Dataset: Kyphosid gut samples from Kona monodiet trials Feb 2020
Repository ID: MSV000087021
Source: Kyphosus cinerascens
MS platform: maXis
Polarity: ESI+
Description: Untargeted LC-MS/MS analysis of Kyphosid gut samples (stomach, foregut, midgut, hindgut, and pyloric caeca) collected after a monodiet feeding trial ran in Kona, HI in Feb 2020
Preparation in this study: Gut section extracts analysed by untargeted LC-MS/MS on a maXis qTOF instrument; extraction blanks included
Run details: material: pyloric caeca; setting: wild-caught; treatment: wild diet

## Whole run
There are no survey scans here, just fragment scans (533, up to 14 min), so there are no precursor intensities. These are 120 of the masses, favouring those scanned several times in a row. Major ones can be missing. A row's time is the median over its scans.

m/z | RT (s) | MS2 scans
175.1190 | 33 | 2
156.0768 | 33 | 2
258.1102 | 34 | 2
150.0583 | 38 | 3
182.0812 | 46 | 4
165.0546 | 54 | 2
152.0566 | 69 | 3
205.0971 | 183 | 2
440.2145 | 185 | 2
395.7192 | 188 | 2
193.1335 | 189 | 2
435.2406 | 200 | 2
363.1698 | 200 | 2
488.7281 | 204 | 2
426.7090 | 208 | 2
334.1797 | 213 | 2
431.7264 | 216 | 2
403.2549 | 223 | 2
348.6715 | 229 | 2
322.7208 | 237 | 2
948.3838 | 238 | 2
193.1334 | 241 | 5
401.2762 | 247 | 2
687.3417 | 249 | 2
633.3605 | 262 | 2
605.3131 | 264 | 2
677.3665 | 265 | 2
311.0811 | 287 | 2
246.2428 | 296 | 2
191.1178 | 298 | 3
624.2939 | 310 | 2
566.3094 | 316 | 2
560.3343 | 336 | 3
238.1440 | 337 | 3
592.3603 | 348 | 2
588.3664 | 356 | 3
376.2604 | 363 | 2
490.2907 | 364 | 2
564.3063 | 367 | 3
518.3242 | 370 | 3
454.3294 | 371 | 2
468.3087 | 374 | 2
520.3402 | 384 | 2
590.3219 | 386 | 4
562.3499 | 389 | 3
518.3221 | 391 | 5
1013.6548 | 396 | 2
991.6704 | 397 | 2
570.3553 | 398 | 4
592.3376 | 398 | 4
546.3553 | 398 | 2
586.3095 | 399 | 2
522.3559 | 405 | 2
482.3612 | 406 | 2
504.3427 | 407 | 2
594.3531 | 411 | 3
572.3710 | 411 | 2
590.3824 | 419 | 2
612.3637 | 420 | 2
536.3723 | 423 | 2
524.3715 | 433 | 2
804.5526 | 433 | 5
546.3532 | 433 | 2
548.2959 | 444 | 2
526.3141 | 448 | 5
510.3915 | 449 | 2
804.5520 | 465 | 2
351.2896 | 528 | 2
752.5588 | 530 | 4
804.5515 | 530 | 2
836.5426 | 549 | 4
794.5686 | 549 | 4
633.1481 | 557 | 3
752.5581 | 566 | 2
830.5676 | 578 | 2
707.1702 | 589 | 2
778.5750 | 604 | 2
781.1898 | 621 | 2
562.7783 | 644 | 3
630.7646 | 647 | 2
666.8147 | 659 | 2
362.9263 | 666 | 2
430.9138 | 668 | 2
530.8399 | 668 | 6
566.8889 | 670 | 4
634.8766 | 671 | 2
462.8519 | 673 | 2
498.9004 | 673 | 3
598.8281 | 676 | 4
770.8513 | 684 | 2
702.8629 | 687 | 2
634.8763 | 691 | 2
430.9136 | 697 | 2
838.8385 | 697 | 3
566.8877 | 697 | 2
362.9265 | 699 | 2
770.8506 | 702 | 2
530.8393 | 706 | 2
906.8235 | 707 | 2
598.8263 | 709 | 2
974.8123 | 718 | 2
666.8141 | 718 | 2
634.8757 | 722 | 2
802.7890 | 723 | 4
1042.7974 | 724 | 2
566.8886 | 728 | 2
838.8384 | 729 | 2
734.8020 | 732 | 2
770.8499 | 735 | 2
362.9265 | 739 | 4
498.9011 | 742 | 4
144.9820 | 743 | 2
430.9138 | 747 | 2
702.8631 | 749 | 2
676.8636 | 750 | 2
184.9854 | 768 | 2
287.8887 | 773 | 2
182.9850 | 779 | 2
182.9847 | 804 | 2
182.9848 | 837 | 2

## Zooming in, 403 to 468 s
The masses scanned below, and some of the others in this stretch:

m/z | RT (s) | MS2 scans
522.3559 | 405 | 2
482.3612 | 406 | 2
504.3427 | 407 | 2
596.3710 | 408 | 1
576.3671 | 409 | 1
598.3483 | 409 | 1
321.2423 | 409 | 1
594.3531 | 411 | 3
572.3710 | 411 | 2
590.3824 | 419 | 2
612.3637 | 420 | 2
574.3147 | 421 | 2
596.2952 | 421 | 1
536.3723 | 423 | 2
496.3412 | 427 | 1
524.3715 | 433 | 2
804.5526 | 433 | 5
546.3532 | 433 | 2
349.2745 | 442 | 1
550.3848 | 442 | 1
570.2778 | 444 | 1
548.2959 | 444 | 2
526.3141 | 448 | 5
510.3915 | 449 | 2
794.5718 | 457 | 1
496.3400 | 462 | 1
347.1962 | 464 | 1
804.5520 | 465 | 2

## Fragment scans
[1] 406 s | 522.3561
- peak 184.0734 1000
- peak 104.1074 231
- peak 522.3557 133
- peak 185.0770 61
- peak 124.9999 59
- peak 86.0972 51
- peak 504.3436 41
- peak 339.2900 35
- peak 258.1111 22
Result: Level 3: LPC 18:1 | C26H52NO7P | [M+H]+.
Fragment ions: 86.0972 C5H12N+ | 104.1074 C5H14NO+ | 124.9999 C2H6O4P+ | 184.0734 C5H15NO4P+ | 522.3557 C26H53NO7P+ (precursor)

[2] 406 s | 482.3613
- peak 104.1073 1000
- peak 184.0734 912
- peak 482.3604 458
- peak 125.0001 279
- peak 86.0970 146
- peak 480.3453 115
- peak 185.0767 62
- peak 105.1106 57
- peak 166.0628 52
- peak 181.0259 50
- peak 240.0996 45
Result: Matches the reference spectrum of LPC O-16:0: C24H52NO6P, ion [M+H]+. (ether lysophosphatidylcholine).
Fragment ions: 86.0970 C5H12N+ | 104.1073 C5H14NO+ | 125.0001 C2H6O4P+ | 166.0628 C5H13NO3P+ | 184.0734 C5H15NO4P+ | 482.3604 C24H53NO6P+ (precursor)

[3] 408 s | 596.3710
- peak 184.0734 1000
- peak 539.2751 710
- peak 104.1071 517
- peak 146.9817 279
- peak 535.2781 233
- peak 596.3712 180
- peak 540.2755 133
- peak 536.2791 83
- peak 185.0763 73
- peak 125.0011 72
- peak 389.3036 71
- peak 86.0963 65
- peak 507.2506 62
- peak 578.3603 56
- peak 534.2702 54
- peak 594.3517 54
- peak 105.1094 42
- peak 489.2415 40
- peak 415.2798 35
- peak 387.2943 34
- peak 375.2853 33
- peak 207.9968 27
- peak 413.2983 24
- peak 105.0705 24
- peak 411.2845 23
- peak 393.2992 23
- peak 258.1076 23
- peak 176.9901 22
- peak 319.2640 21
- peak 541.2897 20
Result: A weak lead: LPC 24:6, C32H54NO7P, [M+H]+. The call may need more than this one scan.
Fragment ions: 86.0963 C5H12N+ | 104.1071 C5H14NO+ | 184.0734 C5H15NO4P+ | 578.3603 C32H53NO6P+ loss of H2O | 596.3712 C32H55NO7P+ (precursor)

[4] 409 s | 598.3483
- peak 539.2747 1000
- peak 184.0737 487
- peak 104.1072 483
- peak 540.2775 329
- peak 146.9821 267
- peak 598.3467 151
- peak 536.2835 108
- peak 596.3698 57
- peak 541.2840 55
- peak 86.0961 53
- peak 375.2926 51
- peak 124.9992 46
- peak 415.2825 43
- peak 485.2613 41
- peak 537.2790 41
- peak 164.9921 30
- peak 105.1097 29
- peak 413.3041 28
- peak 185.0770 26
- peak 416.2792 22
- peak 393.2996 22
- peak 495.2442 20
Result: Ion C29H54NNaO8P+, likely [M+Na]+ of C29H54NO8P; structure open. Class: Glycerophospholipids.
Fragment ions: 86.0961 C5H12N+ | 104.1072 C5H14NO+ | 146.9821 C2H5NaO4P+ | 539.2747 C26H45NaO8P+ loss of C3H9N | 598.3467 C29H54NNaO8P+ (precursor)

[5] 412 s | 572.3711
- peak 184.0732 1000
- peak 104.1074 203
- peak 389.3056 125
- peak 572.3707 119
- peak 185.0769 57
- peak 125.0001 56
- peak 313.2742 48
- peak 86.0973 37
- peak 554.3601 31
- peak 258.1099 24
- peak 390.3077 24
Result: lysophosphatidylcholine; LPC 22:4; C30H54NO7P; [M+H]+.
Fragment ions: 104.1074 C5H14NO+ | 125.0001 C2H6O4P+ | 184.0732 C5H15NO4P+ | 313.2742 C19H37O3+ | 389.3056 C25H41O3+ | 572.3707 C30H55NO7P+ (precursor)

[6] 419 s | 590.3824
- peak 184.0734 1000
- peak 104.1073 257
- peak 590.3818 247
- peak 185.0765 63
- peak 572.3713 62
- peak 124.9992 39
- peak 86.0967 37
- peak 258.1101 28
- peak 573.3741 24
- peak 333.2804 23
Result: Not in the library, but it fragments like LPC 18:2 offset by +70.0419 = +C4H6O. 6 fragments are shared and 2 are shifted. Formula C30H56NO8P, [M+H]+.
Fragment ions: 86.0967 C5H12N+ | 104.1073 C5H14NO+ | 124.9992 C2H6O4P+ | 184.0734 C5H15NO4P+ | 572.3713 C30H55NO7P+ loss of H2O | 590.3818 C30H57NO8P+ (precursor)

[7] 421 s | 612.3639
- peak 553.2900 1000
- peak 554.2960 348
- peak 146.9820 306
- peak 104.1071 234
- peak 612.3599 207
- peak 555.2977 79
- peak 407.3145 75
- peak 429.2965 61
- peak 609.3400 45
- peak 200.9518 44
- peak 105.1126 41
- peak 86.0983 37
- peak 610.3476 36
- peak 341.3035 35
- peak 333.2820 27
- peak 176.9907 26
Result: Comes out with scan 6, and the two masses fit one molecule, C30H56NO8P, as [M+H]+ there and [M+Na]+ here. [M+Na]+ of PC 22:2, C30H56NO8P.
Fragment ions: 104.1071 C5H14NO+ | 146.9820 C2H5NaO4P+ | 407.3145 C23H44NaO4+ | 553.2900 C27H47NaO8P+ loss of C3H9N | 612.3599 C30H56NNaO8P+ (precursor)

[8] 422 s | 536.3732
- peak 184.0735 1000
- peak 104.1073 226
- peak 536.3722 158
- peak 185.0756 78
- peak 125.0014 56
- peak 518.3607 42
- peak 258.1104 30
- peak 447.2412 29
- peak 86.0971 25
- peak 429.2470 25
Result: Fragments are those of a lysophosphatidylcholine. Mass fits LPC 19:1, C27H54NO7P, as [M+H]+.
Fragment ions: 104.1073 C5H14NO+ | 184.0735 C5H15NO4P+ | 518.3607 C27H53NO6P+ loss of H2O | 536.3722 C27H55NO7P+ (precursor)

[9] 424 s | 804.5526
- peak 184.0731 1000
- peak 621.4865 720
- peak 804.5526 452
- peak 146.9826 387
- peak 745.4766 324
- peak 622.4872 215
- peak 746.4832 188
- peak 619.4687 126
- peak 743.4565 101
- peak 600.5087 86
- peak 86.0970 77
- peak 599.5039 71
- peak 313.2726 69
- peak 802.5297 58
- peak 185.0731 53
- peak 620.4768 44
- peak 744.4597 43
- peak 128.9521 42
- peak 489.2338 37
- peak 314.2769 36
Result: Ion formula C44H80NNaO8P+; adduct and structure open. Class: Glycerophospholipids.
Fragment ions: 86.0970 C5H12N+ | 146.9826 C2H5NaO4P+ | 600.5087 C33H72NNaO4P+ | 619.4687 C32H69NaO7P+ | 804.5526 C44H80NNaO8P+ (precursor)

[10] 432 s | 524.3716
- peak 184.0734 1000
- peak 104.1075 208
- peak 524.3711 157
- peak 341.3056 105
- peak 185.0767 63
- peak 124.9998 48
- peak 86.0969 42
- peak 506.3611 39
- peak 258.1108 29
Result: Fragments are those of a lysophosphatidylcholine. Mass fits LPC 18:0, C26H54NO7P, as [M+H]+.
Fragment ions: 86.0969 C5H12N+ | 104.1075 C5H14NO+ | 124.9998 C2H6O4P+ | 184.0734 C5H15NO4P+ | 341.3056 C21H41O3+ | 524.3711 C26H55NO7P+ (precursor)

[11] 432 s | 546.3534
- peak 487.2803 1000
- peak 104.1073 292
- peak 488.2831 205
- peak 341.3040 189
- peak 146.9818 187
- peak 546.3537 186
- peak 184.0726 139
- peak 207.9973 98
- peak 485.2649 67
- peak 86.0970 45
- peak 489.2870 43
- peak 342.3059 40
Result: Comes out with scan 10, and together they fit one molecule, C26H54NO7P, as [M+H]+ there and [M+Na]+ here. C26H54NO7P, seen as [M+Na]+: LPC 18:0. Belongs to lysophosphatidylcholine.
Fragment ions: 104.1073 C5H14NO+ | 146.9818 C2H5NaO4P+ | 487.2803 C23H45NaO7P+ loss of C3H9N | 546.3537 C26H54NNaO7P+ (precursor)

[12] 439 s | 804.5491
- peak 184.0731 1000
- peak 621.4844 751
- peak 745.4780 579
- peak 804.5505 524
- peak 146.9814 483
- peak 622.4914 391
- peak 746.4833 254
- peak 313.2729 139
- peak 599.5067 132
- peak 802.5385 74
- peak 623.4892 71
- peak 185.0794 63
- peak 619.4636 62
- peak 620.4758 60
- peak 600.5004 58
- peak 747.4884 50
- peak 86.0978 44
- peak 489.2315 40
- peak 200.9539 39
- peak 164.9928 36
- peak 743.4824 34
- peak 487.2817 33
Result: Ion formula C44H80NNaO8P+; adduct and structure open. Class: Glycerophospholipids.
Fragment ions: 146.9814 C2H5NaO4P+ | 599.5067 C42H65NO+• | 600.5004 C38H66NO4+ | 745.4780 C41H71NaO8P+ loss of C3H9N | 804.5505 C44H80NNaO8P+ (precursor)

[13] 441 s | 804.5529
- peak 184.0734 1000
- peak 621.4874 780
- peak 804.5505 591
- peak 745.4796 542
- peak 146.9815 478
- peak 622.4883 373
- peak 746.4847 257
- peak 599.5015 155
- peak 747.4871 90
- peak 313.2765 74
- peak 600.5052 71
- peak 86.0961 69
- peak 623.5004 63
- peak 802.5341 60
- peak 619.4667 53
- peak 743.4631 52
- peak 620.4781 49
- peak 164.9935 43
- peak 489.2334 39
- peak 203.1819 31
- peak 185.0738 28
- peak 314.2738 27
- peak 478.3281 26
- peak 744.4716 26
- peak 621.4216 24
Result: Ion formula C44H80NNaO8P+; adduct and structure open. Class: Glycerophospholipids.
Fragment ions: 86.0961 C5H12N+ | 146.9815 C2H5NaO4P+ | 164.9935 C2H7NaO5P+ | 599.5015 C37H68NaO4+ | 620.4781 C35H68NNaO4P+ | 745.4796 C41H71NaO8P+ loss of C3H9N | 804.5505 C44H80NNaO8P+ (precursor)

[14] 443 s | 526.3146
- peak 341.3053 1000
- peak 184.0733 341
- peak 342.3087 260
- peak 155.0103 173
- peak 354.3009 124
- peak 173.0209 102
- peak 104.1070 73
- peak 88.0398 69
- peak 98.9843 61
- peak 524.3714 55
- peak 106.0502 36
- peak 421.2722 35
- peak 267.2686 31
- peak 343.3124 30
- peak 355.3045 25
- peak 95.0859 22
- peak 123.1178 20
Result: A weak lead: LPS 18:0, C24H48NO9P, [M+H]+.
Fragment ions: 88.0398 C3H6NO2+ | 98.9843 H4O4P+ | 104.1070 C5H14NO+ | 155.0103 C3H8O5P+ | 173.0209 C3H10O6P+ | 184.0733 C5H15NO4P+ | 341.3053 C21H41O3+ | 354.3009 C21H40NO3+

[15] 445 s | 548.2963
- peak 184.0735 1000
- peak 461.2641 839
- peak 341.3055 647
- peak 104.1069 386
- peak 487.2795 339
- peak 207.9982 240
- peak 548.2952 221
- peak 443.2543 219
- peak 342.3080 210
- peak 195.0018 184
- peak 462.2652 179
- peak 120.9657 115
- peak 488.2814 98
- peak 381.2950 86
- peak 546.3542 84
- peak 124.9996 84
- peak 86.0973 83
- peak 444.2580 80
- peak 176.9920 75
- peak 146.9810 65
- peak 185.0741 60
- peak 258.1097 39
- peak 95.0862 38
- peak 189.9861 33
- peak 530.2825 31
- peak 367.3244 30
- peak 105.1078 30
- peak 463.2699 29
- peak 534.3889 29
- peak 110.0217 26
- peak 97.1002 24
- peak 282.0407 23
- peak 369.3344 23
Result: Elutes with scan 14, and the two masses fit one molecule, C24H48NO9P, as [M+H]+ there and [M+Na]+ here. That would make the ion C24H48NNaO9P+.
Fragment ions: 86.0973 C5H12N+ | 104.1069 C5H14NO+ | 146.9810 C2H5NaO4P+ | 176.9920 C3H7NaO5P+ | 207.9982 C3H8NNaO6P+ | 341.3055 C21H41O3+ | 443.2543 C21H41NaO6P+ | 461.2641 C21H43NaO7P+ loss of C3H5NO2 | 487.2795 C23H45NaO7P+ loss of CH3NO2 | 548.2952 C24H48NNaO9P+ (precursor)

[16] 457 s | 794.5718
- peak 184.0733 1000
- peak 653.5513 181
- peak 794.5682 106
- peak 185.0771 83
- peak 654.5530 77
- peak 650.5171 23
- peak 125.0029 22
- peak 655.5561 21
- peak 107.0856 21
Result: Ion formula C45H81NO8P+; adduct and structure open. Class: Glycerophospholipids.
Fragment ions: 184.0733 C5H15NO4P+ | 653.5513 C43H73O4+ | 794.5682 C45H81NO8P+ (precursor)

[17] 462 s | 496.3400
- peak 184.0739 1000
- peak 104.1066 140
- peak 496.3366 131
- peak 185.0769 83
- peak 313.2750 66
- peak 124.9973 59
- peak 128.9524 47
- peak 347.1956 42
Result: lysophosphatidylcholine; LPC 16:0; C24H50NO7P; [M+H]+. Branching and the place of the chain on the backbone are not determined.
Fragment ions: 104.1066 C5H14NO+ | 184.0739 C5H15NO4P+ | 313.2750 C19H37O3+ | 496.3366 C24H51NO7P+ (precursor)

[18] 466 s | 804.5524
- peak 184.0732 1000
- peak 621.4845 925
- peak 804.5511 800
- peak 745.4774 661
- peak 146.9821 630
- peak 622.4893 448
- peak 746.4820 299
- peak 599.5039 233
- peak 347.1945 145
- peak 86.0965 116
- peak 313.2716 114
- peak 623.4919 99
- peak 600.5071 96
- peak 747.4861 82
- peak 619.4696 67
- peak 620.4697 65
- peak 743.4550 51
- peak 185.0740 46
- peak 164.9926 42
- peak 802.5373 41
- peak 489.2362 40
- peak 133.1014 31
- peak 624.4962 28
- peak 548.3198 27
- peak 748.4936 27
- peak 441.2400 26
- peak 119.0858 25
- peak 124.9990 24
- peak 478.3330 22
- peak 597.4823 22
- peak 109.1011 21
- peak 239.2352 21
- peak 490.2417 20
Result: Ion formula C44H80NNaO8P+; adduct and structure open. Class: Glycerophospholipids.
Fragment ions: 86.0965 C5H12N+ | 146.9821 C2H5NaO4P+ | 164.9926 C2H7NaO5P+ | 745.4774 C41H71NaO8P+ loss of C3H9N | 804.5511 C44H80NNaO8P+ (precursor)

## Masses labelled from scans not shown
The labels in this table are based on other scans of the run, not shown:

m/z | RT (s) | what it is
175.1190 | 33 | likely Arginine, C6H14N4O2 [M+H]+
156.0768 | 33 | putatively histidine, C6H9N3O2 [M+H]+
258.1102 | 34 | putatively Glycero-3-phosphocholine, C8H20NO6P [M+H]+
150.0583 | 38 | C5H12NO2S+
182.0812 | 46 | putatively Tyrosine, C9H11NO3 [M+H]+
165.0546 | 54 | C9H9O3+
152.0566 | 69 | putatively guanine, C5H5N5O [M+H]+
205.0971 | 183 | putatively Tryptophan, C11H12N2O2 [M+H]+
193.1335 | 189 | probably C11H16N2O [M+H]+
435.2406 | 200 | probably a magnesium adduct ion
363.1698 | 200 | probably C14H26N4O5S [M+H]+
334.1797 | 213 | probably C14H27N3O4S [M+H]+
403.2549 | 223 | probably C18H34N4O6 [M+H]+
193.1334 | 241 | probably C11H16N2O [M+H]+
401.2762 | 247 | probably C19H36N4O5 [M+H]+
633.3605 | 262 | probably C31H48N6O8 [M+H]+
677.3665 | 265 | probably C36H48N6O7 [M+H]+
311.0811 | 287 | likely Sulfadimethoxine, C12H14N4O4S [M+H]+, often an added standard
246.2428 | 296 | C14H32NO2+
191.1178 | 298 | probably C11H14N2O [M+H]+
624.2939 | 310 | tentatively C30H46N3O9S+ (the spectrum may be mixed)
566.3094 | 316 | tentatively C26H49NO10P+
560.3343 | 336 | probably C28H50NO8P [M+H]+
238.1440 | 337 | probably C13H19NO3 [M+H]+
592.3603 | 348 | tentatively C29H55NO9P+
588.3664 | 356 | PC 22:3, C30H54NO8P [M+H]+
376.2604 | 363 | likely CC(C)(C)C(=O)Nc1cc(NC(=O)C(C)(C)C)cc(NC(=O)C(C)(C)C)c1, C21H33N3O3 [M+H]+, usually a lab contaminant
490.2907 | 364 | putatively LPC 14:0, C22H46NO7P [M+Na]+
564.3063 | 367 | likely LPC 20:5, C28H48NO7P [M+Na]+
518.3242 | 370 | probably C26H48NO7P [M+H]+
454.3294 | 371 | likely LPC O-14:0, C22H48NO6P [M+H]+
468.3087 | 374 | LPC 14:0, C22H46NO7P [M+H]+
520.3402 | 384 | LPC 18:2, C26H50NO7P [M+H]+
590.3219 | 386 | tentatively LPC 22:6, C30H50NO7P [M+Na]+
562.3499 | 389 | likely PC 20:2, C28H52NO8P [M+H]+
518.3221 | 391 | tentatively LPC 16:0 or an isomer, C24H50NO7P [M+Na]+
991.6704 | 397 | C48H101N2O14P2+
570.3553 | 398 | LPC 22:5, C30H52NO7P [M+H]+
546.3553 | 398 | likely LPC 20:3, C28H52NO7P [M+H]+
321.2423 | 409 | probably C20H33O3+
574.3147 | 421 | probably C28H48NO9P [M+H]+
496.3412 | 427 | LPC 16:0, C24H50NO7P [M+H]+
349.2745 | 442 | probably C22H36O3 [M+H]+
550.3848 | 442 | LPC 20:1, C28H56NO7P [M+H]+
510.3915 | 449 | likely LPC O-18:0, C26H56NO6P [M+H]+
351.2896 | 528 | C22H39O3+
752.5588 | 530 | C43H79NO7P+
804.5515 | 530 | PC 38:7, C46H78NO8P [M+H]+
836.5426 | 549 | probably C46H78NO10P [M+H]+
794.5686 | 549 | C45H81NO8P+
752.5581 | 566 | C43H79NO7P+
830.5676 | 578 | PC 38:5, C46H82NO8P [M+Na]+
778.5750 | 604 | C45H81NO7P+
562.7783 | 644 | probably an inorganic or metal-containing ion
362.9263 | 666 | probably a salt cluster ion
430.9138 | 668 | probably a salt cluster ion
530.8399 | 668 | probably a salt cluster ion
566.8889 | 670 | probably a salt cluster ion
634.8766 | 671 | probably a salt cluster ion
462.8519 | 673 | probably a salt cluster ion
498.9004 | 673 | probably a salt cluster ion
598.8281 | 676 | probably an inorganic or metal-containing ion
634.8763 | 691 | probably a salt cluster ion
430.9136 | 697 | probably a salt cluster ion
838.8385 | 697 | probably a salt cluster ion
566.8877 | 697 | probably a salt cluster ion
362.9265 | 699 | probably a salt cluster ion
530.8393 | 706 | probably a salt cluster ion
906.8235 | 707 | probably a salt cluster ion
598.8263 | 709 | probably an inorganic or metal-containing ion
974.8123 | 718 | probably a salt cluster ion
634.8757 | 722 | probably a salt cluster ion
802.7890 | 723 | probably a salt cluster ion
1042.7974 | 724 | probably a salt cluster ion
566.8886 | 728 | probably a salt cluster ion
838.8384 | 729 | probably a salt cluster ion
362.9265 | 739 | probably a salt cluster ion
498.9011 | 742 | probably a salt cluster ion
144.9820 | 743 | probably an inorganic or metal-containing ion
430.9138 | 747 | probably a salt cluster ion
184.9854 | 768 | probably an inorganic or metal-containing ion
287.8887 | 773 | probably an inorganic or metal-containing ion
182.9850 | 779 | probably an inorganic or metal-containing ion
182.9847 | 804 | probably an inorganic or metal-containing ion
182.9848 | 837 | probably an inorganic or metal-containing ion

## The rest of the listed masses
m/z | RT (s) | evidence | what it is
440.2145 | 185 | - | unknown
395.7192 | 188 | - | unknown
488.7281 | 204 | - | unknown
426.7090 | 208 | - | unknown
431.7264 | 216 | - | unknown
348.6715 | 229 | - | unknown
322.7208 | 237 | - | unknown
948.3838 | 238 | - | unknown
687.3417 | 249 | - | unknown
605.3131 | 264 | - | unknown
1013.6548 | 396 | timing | probably [2M+Na]+ of the molecule that gives 518.3221 (tentatively LPC 16:0 or an isomer)
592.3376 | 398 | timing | probably [M+Na]+ of the molecule that gives 570.3553 (LPC 22:5)
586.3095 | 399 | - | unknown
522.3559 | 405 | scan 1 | LPC 18:1, C26H52NO7P [M+H]+
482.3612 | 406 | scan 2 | putatively LPC O-16:0, C24H52NO6P [M+H]+
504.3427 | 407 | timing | probably [M+Na]+ of the molecule that gives 482.3612 (putatively LPC O-16:0)
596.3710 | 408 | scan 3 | tentatively LPC 24:6, C32H54NO7P [M+H]+
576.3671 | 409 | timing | probably [M+H]+ of the molecule that gives 598.3483 (C29H54NO8P)
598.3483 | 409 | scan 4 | probably C29H54NO8P [M+Na]+
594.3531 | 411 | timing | probably [M+Na]+ of the molecule that gives 572.3710 (LPC 22:4)
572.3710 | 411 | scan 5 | LPC 22:4, C30H54NO7P [M+H]+
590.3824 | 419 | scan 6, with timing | probably [M+H]+ of the molecule that gives 612.3637 (PC 22:2)
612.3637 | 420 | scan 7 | PC 22:2, C30H56NO8P [M+Na]+
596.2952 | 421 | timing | probably [M+Na]+ of the molecule that gives 574.3147 (C28H48NO9P)
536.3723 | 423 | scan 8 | LPC 19:1, C27H54NO7P [M+H]+
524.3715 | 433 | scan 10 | LPC 18:0, C26H54NO7P [M+H]+
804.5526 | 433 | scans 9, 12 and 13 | C44H80NNaO8P+
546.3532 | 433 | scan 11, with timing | probably [M+Na]+ of the molecule that gives 524.3715 (LPC 18:0)
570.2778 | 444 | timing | probably [M+2Na-H]+ of the molecule that gives 526.3141 (tentatively LPS 18:0)
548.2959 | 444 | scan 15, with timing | probably [M+Na]+ of the molecule that gives 526.3141 (tentatively LPS 18:0)
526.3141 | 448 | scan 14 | tentatively LPS 18:0, C24H48NO9P [M+H]+
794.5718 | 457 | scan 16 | C45H81NO8P+
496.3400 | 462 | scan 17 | LPC 16:0, C24H50NO7P [M+H]+
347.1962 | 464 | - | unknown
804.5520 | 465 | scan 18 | C44H80NNaO8P+
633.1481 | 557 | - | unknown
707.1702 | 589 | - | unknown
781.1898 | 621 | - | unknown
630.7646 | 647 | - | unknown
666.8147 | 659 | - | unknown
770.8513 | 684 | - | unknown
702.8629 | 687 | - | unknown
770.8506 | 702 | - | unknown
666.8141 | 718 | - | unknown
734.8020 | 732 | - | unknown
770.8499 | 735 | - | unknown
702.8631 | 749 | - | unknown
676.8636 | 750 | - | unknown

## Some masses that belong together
- At 391 s, 2 masses probably come from one molecule, tentatively LPC 16:0 or an isomer (C24H50NO7P): 518.3221 [M+Na]+ and 1013.6548 [2M+Na]+.
- At 398 s, 2 masses probably come from one molecule, LPC 22:5 (C30H52NO7P): 570.3553 [M+H]+ and 592.3376 [M+Na]+.
- At 406 s, 2 masses probably come from one molecule, putatively LPC O-16:0 (C24H52NO6P): 482.3612 [M+H]+ and 504.3427 [M+Na]+.
- At 409 s, 2 masses probably come from one molecule, C29H54NO8P: 598.3483 [M+Na]+ and 576.3671 [M+H]+.
- At 411 s, 2 masses probably come from one molecule, LPC 22:4 (C30H54NO7P): 572.3710 [M+H]+ and 594.3531 [M+Na]+.
- At 420 s, 2 masses probably come from one molecule, PC 22:2 (C30H56NO8P): 612.3637 [M+Na]+ and 590.3824 [M+H]+.
- At 421 s, 2 masses probably come from one molecule, C28H48NO9P: 574.3147 [M+H]+ and 596.2952 [M+Na]+.
- At 433 s, 2 masses probably come from one molecule, LPC 18:0 (C26H54NO7P): 524.3715 [M+H]+ and 546.3532 [M+Na]+.
- At 448 s, 3 masses probably come from one molecule, tentatively LPS 18:0 (C24H48NO9P): 526.3141 [M+H]+, 548.2959 [M+Na]+ and 570.2778 [M+2Na-H]+.